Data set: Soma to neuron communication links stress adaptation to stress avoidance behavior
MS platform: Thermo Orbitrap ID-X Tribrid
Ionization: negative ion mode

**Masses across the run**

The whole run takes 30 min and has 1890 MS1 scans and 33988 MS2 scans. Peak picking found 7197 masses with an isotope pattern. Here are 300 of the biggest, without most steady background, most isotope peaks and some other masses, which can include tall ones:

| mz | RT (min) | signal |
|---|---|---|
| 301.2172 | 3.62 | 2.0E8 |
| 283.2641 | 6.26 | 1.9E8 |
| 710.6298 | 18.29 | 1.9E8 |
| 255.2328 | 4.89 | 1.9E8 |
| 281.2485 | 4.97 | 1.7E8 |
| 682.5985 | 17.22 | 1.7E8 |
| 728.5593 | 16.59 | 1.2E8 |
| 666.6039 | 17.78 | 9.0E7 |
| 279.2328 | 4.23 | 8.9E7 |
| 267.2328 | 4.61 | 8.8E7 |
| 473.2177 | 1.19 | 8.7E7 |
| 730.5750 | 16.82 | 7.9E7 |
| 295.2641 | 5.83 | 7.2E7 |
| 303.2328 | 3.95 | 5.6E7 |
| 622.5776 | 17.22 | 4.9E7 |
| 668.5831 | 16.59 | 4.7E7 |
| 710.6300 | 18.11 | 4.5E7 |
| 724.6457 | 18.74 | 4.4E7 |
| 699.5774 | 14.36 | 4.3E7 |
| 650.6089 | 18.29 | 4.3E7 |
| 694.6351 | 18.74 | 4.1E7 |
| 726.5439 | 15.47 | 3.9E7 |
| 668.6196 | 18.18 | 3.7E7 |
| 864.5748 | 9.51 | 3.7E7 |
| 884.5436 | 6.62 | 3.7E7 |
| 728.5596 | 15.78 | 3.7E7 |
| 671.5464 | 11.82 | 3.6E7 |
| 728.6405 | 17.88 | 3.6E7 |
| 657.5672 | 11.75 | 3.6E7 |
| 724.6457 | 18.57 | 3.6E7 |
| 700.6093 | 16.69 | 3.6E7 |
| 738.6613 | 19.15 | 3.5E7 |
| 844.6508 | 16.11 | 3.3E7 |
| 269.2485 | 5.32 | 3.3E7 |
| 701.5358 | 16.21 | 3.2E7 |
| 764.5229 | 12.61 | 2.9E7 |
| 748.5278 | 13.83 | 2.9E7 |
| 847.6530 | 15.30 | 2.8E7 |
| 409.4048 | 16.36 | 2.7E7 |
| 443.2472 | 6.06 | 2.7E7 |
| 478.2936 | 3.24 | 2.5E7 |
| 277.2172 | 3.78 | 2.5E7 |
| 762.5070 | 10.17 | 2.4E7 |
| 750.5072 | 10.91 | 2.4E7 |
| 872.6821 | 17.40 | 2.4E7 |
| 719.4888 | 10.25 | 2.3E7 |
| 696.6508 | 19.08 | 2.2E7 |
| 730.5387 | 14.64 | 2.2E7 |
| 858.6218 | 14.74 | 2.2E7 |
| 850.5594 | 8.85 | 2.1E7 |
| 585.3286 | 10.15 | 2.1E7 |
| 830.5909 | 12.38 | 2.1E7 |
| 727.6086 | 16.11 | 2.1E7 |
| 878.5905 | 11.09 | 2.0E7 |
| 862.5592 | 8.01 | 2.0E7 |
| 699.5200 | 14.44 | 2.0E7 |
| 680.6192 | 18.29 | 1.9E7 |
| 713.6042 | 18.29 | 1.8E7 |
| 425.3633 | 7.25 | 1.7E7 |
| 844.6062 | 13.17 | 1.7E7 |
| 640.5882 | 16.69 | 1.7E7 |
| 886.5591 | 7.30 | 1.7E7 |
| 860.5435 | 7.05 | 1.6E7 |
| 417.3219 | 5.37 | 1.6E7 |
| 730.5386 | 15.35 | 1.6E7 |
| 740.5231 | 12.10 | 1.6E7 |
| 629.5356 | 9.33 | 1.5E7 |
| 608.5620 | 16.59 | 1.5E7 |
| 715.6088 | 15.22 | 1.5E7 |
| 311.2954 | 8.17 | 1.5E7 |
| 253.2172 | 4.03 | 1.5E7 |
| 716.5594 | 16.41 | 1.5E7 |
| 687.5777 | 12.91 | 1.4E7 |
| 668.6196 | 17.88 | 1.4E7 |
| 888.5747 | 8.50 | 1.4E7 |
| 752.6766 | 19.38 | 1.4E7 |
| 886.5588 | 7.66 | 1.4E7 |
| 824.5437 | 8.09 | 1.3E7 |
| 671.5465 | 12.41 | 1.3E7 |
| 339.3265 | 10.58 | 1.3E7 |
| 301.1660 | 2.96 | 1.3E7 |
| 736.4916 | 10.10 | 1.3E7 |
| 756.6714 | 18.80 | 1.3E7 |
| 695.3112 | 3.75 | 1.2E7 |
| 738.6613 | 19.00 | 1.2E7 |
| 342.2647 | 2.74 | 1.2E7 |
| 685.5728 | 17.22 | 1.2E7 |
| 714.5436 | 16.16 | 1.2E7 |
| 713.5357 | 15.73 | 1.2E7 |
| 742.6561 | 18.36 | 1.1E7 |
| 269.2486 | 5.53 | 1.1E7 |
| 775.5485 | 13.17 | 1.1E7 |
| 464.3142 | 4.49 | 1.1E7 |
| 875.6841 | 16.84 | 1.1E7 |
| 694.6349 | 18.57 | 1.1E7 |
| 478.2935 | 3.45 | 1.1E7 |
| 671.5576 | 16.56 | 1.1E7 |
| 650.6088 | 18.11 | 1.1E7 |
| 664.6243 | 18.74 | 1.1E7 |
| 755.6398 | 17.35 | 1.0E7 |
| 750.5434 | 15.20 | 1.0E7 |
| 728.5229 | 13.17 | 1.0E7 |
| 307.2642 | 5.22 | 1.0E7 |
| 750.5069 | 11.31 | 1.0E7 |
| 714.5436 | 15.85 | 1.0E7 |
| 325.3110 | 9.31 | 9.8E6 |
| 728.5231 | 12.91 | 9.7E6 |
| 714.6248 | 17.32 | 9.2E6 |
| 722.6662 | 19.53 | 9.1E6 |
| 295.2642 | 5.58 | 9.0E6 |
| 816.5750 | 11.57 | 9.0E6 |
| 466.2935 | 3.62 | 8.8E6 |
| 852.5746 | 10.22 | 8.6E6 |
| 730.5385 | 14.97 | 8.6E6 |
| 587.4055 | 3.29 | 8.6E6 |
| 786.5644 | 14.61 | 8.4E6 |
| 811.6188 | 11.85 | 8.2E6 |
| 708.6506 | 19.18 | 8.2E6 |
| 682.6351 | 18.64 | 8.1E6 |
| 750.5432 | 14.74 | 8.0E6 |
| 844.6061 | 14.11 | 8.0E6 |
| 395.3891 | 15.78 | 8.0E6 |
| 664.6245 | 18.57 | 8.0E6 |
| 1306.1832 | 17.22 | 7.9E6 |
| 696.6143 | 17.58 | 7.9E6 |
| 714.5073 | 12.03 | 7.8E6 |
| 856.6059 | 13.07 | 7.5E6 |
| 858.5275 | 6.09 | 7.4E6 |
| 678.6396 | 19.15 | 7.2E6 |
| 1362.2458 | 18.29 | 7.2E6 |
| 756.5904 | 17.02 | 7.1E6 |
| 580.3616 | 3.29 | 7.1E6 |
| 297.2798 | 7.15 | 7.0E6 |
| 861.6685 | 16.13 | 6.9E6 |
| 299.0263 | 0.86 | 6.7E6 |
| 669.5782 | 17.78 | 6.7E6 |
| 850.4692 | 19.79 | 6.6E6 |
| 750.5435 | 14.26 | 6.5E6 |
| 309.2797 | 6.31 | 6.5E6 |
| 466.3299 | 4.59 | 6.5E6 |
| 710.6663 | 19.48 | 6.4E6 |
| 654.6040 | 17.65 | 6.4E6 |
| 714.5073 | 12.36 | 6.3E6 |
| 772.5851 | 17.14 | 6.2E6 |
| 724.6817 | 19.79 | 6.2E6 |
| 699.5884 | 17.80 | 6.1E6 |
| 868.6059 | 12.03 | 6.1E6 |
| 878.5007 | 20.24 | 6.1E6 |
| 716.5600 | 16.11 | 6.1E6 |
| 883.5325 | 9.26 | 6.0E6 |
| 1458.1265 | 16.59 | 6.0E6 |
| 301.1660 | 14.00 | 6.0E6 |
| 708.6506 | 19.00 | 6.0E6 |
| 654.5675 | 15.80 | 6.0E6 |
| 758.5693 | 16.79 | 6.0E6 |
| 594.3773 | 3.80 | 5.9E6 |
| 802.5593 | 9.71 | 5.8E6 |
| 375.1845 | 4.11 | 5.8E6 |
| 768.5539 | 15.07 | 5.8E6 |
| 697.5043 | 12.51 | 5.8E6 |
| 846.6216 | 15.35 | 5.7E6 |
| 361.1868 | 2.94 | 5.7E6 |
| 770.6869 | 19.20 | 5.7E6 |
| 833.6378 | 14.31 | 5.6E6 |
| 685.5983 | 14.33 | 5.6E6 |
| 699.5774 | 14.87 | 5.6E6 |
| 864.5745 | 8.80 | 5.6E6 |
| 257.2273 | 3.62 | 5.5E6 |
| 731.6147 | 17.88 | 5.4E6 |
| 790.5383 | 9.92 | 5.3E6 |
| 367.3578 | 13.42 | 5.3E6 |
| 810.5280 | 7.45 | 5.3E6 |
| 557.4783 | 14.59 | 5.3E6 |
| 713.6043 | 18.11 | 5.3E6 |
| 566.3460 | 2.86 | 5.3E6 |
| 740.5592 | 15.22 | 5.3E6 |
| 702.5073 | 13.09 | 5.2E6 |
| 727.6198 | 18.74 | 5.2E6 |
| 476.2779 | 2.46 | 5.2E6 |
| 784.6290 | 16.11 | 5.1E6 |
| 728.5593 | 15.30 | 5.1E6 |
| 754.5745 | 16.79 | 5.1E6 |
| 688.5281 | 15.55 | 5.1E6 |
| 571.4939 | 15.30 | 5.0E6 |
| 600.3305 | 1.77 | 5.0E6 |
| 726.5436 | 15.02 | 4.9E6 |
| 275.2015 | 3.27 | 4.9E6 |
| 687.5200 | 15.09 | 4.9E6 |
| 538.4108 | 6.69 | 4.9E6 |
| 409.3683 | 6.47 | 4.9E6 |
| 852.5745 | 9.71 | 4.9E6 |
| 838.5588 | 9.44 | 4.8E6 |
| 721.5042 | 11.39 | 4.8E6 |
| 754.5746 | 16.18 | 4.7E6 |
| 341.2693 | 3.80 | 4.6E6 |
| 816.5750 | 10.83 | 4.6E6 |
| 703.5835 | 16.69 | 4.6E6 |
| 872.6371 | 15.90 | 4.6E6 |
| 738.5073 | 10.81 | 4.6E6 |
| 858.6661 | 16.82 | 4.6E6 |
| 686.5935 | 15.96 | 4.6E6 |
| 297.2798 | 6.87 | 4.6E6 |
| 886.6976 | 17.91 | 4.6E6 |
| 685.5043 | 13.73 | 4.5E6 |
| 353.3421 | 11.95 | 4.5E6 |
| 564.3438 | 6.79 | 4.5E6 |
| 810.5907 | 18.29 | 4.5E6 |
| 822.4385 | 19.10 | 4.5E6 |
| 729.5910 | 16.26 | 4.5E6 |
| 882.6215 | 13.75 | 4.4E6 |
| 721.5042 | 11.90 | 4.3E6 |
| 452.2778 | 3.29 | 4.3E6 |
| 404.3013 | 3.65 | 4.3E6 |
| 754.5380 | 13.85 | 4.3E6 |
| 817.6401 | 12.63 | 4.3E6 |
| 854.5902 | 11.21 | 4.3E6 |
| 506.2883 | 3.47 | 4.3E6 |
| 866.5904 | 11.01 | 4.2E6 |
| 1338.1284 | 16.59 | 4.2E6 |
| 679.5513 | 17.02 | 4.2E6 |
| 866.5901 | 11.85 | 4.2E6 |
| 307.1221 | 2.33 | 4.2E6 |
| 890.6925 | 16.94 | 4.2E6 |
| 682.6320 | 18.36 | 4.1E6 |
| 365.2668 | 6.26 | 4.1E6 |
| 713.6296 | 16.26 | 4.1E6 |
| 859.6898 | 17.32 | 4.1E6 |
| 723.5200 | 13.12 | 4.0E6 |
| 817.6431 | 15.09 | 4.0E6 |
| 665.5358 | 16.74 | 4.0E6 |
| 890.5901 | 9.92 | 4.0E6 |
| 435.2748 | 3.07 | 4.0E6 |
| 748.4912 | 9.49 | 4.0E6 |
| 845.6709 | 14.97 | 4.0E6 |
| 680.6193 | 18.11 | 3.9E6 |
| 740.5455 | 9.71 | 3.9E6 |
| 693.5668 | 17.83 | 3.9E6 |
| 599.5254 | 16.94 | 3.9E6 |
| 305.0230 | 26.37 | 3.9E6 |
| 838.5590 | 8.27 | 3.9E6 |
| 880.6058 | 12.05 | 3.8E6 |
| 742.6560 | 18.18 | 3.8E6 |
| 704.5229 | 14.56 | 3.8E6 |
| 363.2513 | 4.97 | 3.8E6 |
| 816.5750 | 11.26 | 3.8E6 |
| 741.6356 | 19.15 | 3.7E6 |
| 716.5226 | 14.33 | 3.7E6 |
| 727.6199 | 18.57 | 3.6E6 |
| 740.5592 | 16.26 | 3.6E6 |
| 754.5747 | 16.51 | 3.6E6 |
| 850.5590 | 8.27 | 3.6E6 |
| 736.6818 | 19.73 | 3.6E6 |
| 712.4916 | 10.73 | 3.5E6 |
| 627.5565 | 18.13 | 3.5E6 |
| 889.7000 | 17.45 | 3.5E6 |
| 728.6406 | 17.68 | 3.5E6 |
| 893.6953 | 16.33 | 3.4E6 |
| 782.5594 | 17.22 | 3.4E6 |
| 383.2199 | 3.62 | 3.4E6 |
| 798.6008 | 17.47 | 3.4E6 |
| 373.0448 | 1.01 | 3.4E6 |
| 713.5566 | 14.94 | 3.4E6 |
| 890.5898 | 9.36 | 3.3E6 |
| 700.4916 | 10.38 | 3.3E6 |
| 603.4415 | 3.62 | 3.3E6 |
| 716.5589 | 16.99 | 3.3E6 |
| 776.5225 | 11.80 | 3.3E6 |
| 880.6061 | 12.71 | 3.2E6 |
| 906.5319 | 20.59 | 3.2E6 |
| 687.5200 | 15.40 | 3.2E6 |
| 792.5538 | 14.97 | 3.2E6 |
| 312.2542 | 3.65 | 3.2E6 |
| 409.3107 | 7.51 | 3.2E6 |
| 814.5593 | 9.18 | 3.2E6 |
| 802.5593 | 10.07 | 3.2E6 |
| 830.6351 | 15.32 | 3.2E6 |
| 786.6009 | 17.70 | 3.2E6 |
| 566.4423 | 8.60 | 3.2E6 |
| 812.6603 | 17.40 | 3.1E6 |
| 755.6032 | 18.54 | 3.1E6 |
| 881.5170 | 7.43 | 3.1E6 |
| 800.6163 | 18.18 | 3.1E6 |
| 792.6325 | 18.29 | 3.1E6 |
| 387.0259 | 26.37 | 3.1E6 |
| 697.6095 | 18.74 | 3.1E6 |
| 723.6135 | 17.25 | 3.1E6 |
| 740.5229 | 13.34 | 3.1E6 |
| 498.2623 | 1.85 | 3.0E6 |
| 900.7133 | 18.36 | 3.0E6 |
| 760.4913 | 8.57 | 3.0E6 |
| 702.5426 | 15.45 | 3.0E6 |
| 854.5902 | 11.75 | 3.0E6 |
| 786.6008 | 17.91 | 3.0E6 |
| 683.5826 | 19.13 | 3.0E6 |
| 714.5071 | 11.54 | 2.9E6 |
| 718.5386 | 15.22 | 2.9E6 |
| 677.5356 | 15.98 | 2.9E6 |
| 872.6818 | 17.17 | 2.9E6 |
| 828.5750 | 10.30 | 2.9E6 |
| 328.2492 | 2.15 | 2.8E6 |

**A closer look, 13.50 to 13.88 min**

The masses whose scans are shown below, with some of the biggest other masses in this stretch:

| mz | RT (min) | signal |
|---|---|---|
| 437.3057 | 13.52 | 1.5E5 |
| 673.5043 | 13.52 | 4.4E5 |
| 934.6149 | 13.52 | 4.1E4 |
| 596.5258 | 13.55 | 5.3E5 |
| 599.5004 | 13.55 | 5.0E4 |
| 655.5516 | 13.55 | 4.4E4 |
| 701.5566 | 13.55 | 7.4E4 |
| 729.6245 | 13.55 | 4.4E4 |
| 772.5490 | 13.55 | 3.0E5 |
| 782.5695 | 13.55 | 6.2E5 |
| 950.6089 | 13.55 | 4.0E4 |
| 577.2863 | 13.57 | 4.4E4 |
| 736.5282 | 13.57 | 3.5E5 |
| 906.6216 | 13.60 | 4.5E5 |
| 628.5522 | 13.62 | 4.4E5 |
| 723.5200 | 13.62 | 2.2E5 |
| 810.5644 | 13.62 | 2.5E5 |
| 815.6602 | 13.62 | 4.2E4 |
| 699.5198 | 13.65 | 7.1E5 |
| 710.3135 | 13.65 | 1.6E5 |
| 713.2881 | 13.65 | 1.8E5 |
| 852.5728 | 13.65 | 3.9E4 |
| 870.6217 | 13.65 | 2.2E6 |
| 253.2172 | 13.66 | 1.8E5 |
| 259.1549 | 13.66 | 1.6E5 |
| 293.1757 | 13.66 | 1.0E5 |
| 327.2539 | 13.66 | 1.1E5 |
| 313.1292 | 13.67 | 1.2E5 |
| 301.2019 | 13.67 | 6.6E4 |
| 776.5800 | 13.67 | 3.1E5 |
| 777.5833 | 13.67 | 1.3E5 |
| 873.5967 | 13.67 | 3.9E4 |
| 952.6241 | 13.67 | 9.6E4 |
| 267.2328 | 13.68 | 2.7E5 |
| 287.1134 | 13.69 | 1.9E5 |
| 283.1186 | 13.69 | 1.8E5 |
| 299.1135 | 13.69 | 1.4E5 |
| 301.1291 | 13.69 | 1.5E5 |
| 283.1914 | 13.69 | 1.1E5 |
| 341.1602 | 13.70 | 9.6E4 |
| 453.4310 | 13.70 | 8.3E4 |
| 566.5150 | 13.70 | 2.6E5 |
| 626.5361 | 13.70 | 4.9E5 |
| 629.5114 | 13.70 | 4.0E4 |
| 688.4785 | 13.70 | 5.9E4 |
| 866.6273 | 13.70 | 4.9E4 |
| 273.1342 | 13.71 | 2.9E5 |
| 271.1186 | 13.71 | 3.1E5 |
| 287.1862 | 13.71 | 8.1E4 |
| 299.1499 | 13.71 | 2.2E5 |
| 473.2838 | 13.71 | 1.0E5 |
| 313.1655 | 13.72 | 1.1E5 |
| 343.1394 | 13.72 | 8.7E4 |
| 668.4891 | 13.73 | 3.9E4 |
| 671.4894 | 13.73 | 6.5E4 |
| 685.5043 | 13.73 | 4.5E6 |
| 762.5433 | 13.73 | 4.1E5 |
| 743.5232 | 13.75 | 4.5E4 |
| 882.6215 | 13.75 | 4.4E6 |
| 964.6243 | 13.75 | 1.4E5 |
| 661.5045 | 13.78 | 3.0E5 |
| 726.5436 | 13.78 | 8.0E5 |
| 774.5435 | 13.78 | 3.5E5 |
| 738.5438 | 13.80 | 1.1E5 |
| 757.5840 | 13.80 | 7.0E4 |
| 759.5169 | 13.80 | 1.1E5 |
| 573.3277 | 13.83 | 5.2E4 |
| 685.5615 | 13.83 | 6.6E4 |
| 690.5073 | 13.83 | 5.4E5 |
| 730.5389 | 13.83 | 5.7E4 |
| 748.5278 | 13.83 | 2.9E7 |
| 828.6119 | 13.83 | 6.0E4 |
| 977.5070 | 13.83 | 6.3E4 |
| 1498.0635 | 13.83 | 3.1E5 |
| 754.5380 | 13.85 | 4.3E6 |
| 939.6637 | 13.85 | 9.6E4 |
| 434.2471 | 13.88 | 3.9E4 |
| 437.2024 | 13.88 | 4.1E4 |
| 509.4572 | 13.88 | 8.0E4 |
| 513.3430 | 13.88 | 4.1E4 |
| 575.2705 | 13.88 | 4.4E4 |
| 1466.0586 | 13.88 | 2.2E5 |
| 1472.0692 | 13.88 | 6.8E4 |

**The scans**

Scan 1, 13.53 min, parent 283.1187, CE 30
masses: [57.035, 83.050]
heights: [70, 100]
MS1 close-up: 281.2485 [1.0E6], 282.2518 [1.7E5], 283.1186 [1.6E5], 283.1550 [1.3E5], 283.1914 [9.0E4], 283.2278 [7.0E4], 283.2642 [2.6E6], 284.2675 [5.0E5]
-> Tentative composition C14H19O6-. The spectrum may be mixed.
Peak formulas, by exact mass:
  83.050 C5H7O-
  57.035 C3H5O-

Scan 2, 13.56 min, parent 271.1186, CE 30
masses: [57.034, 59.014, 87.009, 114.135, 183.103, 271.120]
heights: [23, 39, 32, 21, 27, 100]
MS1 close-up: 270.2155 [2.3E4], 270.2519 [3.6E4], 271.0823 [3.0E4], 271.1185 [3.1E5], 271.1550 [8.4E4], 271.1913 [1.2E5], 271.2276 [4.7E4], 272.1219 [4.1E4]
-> The ion is C13H19O6-.
Peak formulas, by exact mass:
  271.120 C13H19O6- (precursor)
  183.103 C10H15O3- loss of C3H4O3
  87.009 C3H3O3- loss of C10H16O3
  59.014 C2H3O2-
  57.034 C3H5O-

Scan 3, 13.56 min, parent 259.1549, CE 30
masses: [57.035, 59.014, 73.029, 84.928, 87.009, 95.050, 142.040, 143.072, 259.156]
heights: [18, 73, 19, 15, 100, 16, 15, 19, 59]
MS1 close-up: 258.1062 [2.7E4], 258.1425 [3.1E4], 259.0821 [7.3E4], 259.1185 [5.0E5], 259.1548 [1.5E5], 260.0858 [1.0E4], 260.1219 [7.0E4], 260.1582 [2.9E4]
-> The ion is C13H23O5-.
Peak formulas, by exact mass:
  259.156 C13H23O5- (precursor)
  143.072 C7H11O3- loss of C6H12O2
  95.050 C6H7O- loss of C7H16O4
  87.009 C3H3O3- loss of C10H20O2
  73.029 C3H5O2- loss of C10H18O3
  59.014 C2H3O2-
  57.035 C3H5O-

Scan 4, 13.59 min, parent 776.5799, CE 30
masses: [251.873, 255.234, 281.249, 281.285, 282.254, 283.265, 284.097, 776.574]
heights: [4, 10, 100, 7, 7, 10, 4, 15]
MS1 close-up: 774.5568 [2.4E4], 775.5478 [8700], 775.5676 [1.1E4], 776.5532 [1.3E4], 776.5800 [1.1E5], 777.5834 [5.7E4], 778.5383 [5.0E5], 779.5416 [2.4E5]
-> Tentative composition C42H83NO9P-.
Peak formulas, by exact mass:
  776.574 C42H83NO9P- (precursor)
  281.285 C19H37O-
  281.249 C18H33O2-
  255.234 C16H31O2-

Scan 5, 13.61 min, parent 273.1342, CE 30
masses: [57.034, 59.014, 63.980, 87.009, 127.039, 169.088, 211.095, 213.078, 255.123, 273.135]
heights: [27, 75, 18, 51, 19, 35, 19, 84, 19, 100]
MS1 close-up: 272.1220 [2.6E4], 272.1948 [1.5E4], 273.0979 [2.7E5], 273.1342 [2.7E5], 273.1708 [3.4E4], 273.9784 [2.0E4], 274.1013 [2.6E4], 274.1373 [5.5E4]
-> The ion is C13H21O6-.
Peak formulas, by exact mass:
  273.135 C13H21O6- (precursor)
  255.123 C13H19O5- loss of H2O
  213.078 C10H13O5- loss of C3H8O
  127.039 C6H7O3- loss of C7H14O3
  87.009 C3H3O3- loss of C10H18O3
  59.014 C2H3O2-
  57.034 C3H5O-

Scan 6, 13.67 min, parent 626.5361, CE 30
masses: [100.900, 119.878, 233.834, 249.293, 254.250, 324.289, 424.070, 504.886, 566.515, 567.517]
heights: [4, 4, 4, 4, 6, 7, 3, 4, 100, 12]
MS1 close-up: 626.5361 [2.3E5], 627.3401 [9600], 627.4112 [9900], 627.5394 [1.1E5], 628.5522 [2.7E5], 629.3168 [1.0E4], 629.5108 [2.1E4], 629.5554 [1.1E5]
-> C37H72NO6-; most likely C35H69NO4 as [M+CH3COO]-. No structure assigned.
Peak formulas, by exact mass:
  566.515 C35H68NO4- loss of C2H4O2
  254.250 C16H32NO-

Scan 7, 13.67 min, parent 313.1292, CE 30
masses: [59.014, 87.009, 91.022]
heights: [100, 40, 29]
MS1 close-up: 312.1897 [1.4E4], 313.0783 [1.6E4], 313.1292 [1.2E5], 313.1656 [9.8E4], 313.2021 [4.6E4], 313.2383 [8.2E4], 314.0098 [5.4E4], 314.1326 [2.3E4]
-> Tentative composition C15H21O7-. A better scan would help confirm this. The spectrum may be mixed.
Peak formulas, by exact mass:
  87.009 C3H3O3-
  59.014 C2H3O2-

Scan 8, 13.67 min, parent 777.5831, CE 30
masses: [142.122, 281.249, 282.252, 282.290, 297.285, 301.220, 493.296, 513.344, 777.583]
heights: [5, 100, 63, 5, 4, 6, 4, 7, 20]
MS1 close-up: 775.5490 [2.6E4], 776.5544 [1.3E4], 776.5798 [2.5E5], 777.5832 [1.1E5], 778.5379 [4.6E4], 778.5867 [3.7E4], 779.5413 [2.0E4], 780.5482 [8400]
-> Tentatively the lipid PC O-33:1 (C41H82NO7P, [M+HCOO]-). The selected precursor is its M+1 isotope peak.

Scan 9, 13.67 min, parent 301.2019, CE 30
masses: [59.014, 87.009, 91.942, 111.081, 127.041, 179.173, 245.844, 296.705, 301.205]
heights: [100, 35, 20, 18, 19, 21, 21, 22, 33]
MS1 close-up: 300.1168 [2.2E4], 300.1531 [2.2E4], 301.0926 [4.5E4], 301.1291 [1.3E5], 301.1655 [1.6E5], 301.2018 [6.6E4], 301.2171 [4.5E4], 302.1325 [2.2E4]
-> Tentative composition C16H29O5-. The spectrum may be mixed.
Peak formulas, by exact mass:
  301.205 C16H29O5- (precursor)
  127.041 C6H7O3- loss of C10H22O2
  111.081 C7H11O- loss of C9H18O4
  87.009 C3H3O3-
  59.014 C2H3O2-

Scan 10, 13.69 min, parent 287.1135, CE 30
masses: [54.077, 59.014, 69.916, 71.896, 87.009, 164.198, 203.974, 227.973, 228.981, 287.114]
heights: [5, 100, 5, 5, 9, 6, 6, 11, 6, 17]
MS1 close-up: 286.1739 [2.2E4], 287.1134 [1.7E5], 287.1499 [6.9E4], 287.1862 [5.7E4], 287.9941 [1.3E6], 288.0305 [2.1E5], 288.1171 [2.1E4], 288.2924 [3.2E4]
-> Tentative composition C13H19O7-.
Peak formulas, by exact mass:
  287.114 C13H19O7- (precursor)
  87.009 C3H3O3-
  59.014 C2H3O2-

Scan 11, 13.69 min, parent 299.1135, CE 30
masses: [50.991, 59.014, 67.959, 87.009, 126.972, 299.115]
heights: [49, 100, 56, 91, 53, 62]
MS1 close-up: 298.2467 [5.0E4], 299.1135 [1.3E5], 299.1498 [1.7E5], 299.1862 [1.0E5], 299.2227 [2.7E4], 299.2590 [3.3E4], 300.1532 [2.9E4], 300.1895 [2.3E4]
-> The ion is C14H19O7-. A better scan would help confirm this. The spectrum may be mixed.
Peak formulas, by exact mass:
  299.115 C14H19O7- (precursor)
  87.009 C3H3O3-
  59.014 C2H3O2-

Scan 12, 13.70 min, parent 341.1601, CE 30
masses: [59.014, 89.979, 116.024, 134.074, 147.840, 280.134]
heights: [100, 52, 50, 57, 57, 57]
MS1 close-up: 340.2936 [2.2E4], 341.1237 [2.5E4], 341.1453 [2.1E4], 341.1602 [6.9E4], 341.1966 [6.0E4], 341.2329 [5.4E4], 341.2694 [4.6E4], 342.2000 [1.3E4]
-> Tentative composition C17H25O7-. The spectrum may be mixed.

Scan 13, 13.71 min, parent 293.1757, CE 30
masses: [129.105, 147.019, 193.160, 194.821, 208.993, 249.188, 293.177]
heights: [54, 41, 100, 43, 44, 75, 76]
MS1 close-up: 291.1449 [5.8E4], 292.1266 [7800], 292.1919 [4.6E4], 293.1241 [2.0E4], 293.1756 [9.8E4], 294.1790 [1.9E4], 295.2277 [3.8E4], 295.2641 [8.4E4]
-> Tentative composition C17H25O4-.

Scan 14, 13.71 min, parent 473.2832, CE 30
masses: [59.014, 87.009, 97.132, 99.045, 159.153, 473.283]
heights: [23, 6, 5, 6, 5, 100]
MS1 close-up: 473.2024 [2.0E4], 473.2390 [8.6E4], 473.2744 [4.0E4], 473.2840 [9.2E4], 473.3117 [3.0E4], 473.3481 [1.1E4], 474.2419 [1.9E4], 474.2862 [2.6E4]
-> Formula: undetermined. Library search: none. The spectrum may be mixed.

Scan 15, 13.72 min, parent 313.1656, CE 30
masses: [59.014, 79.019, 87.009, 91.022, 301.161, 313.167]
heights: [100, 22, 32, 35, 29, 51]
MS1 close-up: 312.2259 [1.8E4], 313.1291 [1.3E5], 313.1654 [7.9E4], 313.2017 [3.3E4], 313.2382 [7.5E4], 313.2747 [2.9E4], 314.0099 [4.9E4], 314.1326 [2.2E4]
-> Tentative composition C16H25O6-. A better scan would help confirm this. The spectrum may be mixed.
Peak formulas, by exact mass:
  313.167 C16H25O6- (precursor)
  87.009 C3H3O3-
  79.019 C5H3O-
  59.014 C2H3O2-

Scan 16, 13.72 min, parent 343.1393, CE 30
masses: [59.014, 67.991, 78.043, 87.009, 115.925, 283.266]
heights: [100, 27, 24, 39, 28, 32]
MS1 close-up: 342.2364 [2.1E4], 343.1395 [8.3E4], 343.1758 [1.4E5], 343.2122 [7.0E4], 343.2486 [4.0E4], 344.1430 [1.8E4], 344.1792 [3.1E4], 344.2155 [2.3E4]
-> The ion is C16H23O8-. A better scan would help confirm this. The spectrum may be mixed.
Peak formulas, by exact mass:
  87.009 C3H3O3-
  59.014 C2H3O2-

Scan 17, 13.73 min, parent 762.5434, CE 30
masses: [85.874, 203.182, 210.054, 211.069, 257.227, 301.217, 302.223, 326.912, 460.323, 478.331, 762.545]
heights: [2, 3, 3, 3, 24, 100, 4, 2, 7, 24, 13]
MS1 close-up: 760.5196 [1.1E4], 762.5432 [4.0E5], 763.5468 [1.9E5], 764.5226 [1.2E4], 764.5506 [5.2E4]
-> C44H77NO7P-; most likely C44H78NO7P as [M-H]-. No structure assigned. Class: Glycerophospholipids.
Peak formulas, by exact mass:
  762.545 C44H77NO7P- (precursor)
  478.331 C24H49NO6P-
  301.217 C20H29O2-
  257.227 C19H29-

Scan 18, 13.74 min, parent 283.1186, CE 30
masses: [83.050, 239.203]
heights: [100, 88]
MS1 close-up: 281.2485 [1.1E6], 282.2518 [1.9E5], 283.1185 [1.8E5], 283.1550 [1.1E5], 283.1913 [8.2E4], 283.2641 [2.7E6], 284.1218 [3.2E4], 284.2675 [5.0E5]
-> Tentative composition C14H19O6-. A better scan would help confirm this. The spectrum may be mixed.
Peak formulas, by exact mass:
  83.050 C5H7O-

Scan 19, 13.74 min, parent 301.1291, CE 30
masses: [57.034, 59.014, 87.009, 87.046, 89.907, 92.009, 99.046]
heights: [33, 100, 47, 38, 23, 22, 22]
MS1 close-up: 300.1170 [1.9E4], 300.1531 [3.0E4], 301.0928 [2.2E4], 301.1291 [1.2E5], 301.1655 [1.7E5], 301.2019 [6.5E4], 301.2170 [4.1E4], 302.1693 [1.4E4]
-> Tentative composition C14H21O7-. The spectrum may be mixed.
Peak formulas, by exact mass:
  99.046 C5H7O2-
  87.046 C4H7O2-
  87.009 C3H3O3-
  59.014 C2H3O2-
  57.034 C3H5O-

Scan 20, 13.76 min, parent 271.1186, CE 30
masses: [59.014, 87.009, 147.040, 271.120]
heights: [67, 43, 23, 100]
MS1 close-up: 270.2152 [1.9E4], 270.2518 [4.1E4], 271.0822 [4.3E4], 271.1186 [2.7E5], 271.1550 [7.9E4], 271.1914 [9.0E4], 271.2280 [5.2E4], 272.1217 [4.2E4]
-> The ion is C13H19O6-. A better scan would help confirm this.
Peak formulas, by exact mass:
  271.120 C13H19O6- (precursor)
  87.009 C3H3O3- loss of C10H16O3
  59.014 C2H3O2-

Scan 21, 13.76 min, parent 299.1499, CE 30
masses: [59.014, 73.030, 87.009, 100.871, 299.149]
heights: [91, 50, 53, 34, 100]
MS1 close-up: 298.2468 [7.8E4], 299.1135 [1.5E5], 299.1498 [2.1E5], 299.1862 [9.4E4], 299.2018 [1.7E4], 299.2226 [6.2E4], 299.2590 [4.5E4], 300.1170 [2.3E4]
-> Tentative composition C15H23O6-. The spectrum may be mixed.
Peak formulas, by exact mass:
  299.149 C15H23O6- (precursor)
  87.009 C3H3O3-
  73.030 C3H5O2-
  59.014 C2H3O2-

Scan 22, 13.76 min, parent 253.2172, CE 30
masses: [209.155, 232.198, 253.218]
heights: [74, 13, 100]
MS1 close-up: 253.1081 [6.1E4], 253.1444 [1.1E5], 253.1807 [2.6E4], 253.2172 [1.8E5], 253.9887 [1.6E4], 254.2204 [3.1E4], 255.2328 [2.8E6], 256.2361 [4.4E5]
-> C16H29O2-; most likely C16H30O2 as [M-H]-. No structure assigned. A better scan would help confirm this. The spectrum may be mixed.
Peak formulas, by exact mass:
  253.218 C16H29O2- (precursor)
  209.155 C13H21O2- loss of C3H8

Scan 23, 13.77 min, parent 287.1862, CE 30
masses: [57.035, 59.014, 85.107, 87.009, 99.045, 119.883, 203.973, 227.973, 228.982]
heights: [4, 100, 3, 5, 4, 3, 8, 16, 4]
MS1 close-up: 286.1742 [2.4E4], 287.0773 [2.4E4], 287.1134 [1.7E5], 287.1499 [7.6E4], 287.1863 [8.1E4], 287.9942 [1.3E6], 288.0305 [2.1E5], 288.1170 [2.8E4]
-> Tentative composition C15H27O5-. Another ion of the same compound would help confirm this. The spectrum may be mixed.
Peak formulas, by exact mass:
  87.009 C3H3O3-
  59.014 C2H3O2-

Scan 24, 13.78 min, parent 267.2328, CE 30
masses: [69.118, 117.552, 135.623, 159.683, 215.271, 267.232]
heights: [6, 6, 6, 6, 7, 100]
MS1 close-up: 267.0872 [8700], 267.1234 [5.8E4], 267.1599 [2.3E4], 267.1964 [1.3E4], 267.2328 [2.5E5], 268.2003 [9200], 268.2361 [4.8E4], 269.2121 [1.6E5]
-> The ion is C17H31O2-. Possibly formed in the source.

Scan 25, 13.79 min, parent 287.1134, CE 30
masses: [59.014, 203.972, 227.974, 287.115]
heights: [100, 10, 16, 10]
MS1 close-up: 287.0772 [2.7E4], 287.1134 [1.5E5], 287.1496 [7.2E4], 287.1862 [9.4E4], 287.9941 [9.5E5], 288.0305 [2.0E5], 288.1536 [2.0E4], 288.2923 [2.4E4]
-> Tentative composition C13H19O7-. The spectrum may be mixed.
Peak formulas, by exact mass:
  287.115 C13H19O7- (precursor)
  59.014 C2H3O2-

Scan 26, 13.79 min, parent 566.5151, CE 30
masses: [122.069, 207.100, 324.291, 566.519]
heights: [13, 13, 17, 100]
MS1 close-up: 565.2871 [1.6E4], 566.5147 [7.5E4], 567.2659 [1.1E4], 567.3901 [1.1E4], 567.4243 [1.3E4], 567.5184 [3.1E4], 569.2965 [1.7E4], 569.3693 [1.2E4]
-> Appears at about the same time as scan 6, and together they fit one molecule, C35H69NO4, as [M+CH3COO]- there and [M-H]- here. The ion is then C35H68NO4-.

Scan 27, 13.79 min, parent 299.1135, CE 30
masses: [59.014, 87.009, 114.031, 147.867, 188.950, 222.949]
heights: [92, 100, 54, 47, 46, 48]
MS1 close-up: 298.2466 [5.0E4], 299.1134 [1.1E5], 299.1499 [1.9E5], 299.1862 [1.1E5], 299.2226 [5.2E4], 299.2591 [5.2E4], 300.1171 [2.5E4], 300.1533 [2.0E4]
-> Tentative composition C14H19O7-. A better scan would help confirm this. The spectrum may be mixed.

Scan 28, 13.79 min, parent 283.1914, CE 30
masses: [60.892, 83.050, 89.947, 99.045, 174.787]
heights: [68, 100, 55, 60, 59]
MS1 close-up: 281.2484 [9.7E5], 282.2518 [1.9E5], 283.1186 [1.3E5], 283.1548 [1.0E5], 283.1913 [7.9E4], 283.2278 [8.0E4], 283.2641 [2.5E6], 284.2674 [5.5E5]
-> Tentative composition C16H27O4-. The spectrum may be mixed.

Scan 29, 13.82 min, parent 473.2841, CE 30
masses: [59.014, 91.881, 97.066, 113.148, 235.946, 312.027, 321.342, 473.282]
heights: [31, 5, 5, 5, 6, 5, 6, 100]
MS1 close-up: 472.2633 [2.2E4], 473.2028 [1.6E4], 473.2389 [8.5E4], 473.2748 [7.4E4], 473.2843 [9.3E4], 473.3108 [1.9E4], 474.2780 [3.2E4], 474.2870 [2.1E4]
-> Formula: undetermined. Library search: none. The spectrum may be mixed.

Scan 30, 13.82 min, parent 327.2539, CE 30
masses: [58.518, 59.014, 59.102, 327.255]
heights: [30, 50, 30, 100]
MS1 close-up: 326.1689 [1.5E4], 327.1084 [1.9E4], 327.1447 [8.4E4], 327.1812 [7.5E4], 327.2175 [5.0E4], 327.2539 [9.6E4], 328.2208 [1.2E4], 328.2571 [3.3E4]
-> The ion is C19H35O4-. A better scan would help confirm this. The spectrum may be mixed.

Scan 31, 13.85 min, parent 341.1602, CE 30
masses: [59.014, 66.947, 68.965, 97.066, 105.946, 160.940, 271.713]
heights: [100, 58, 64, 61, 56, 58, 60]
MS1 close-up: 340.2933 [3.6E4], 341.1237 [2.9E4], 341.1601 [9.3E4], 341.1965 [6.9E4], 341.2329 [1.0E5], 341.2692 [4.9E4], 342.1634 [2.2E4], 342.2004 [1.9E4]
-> Tentative composition C17H25O7-. The spectrum may be mixed.

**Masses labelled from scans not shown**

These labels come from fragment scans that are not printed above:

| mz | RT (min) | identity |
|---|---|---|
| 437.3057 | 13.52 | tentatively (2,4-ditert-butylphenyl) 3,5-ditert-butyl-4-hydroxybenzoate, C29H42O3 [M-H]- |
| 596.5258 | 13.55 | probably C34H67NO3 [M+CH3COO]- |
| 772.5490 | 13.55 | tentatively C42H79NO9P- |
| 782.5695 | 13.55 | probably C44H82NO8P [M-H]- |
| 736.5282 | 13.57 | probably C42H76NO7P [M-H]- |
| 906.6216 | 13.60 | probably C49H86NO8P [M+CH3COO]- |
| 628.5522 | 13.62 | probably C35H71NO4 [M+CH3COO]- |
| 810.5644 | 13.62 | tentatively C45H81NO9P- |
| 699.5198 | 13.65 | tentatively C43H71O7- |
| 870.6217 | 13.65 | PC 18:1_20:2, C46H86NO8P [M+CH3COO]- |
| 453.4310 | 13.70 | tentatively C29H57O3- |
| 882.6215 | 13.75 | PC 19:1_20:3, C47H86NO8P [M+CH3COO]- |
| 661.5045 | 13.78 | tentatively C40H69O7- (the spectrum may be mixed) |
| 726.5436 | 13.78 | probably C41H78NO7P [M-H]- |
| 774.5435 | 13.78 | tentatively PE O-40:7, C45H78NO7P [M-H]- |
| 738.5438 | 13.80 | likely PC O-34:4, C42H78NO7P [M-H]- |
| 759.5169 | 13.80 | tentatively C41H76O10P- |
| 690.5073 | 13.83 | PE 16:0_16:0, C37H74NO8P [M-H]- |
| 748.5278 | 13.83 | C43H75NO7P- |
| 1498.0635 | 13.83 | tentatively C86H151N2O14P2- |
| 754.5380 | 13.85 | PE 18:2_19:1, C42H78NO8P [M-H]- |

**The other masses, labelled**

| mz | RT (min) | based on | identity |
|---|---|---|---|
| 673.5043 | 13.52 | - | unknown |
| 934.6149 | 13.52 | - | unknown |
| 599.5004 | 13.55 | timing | probably [M+NO3]- of the molecule that gives 596.5258 (C34H67NO3) |
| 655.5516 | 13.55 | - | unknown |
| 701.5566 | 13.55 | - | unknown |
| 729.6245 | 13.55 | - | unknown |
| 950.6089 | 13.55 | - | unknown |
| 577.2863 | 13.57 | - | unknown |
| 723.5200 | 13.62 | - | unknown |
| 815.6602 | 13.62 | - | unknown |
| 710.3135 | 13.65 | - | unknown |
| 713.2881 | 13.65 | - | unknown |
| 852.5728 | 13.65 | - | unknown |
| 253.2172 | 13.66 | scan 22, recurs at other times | probably C16H30O2 [M-H]- (the spectrum may be mixed) (perhaps background, or a peak's tail) |
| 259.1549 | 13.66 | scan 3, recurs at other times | C13H23O5- (perhaps background, or a peak's tail) |
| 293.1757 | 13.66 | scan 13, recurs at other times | tentatively C17H25O4- (perhaps background, or a peak's tail) |
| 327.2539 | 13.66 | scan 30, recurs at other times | probably C19H35O4- (the spectrum may be mixed) (perhaps background, or a peak's tail) |
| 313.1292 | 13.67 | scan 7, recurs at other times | tentatively C15H21O7- (the spectrum may be mixed) (perhaps background, or a peak's tail) |
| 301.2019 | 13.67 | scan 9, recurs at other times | tentatively C16H29O5- (the spectrum may be mixed) (perhaps background, or a peak's tail) |
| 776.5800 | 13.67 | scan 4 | tentatively C42H83NO9P- |
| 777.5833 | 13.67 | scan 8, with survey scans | probably an isotope peak of 776.5800 |
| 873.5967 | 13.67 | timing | probably [M+NO3]- of the molecule that gives 870.6217 (PC 18:1_20:2) |
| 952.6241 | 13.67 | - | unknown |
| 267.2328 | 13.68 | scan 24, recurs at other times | probably C17H31O2- (perhaps background, or a peak's tail) |
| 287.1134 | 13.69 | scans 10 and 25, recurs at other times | tentatively C13H19O7- (perhaps background, or a peak's tail) |
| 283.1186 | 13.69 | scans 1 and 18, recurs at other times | tentatively C14H19O6- (the spectrum may be mixed) (perhaps background, or a peak's tail) |
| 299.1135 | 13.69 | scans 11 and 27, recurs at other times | probably C14H19O7- (the spectrum may be mixed) (perhaps background, or a peak's tail) |
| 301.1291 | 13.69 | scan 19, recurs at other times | tentatively C14H21O7- (the spectrum may be mixed) (perhaps background, or a peak's tail) |
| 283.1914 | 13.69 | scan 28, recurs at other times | tentatively C16H27O4- (the spectrum may be mixed) (perhaps background, or a peak's tail) |
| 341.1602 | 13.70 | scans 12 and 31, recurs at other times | tentatively C17H25O7- (the spectrum may be mixed) (perhaps background, or a peak's tail) |
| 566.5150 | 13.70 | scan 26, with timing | probably [M-H]- of the molecule that gives 626.5361 (C35H69NO4) |
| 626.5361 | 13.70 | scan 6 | probably C35H69NO4 [M+CH3COO]- |
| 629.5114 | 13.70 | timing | probably [M+NO3]- of the molecule that gives 626.5361 (C35H69NO4) |
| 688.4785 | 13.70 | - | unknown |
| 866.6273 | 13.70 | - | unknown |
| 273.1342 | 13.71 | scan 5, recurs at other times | C13H21O6- (perhaps background, or a peak's tail) |
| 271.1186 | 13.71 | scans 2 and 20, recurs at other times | C13H19O6- (perhaps background, or a peak's tail) |
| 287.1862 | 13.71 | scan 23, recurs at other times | tentatively C15H27O5- (the spectrum may be mixed) (perhaps background, or a peak's tail) |
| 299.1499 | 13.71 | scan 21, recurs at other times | tentatively C15H23O6- (the spectrum may be mixed) (perhaps background, or a peak's tail) |
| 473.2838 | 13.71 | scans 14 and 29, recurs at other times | unknown (perhaps background, or a peak's tail) |
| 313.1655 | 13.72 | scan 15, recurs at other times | tentatively C16H25O6- (the spectrum may be mixed) (perhaps background, or a peak's tail) |
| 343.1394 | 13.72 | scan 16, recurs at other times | probably C16H23O8- (the spectrum may be mixed) (perhaps background, or a peak's tail) |
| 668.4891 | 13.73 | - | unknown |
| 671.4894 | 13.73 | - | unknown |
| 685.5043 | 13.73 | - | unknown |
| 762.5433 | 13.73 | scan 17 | probably C44H78NO7P [M-H]- |
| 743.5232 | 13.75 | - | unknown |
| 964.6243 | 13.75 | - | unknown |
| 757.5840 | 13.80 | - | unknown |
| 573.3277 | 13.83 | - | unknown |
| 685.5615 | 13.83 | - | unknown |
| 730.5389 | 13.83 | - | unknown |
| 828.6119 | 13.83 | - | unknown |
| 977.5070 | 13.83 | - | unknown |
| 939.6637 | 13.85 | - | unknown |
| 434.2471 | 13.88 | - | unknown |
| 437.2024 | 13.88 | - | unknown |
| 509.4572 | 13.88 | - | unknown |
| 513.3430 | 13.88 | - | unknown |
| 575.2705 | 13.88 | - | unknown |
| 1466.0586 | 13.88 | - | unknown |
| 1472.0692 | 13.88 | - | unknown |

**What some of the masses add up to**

- At 13.55 min, 2 masses probably come from one molecule, C34H67NO3: 596.5258 [M+CH3COO]- and 599.5004 [M+NO3]-.
- At 13.65 min, 2 masses probably come from one molecule, PC 18:1_20:2 (C46H86NO8P): 870.6217 [M+CH3COO]- and 873.5967 [M+NO3]-.
- At 13.70 min, 3 masses probably come from one molecule, C35H69NO4: 626.5361 [M+CH3COO]-, 566.5150 [M-H]- and 629.5114 [M+NO3]-.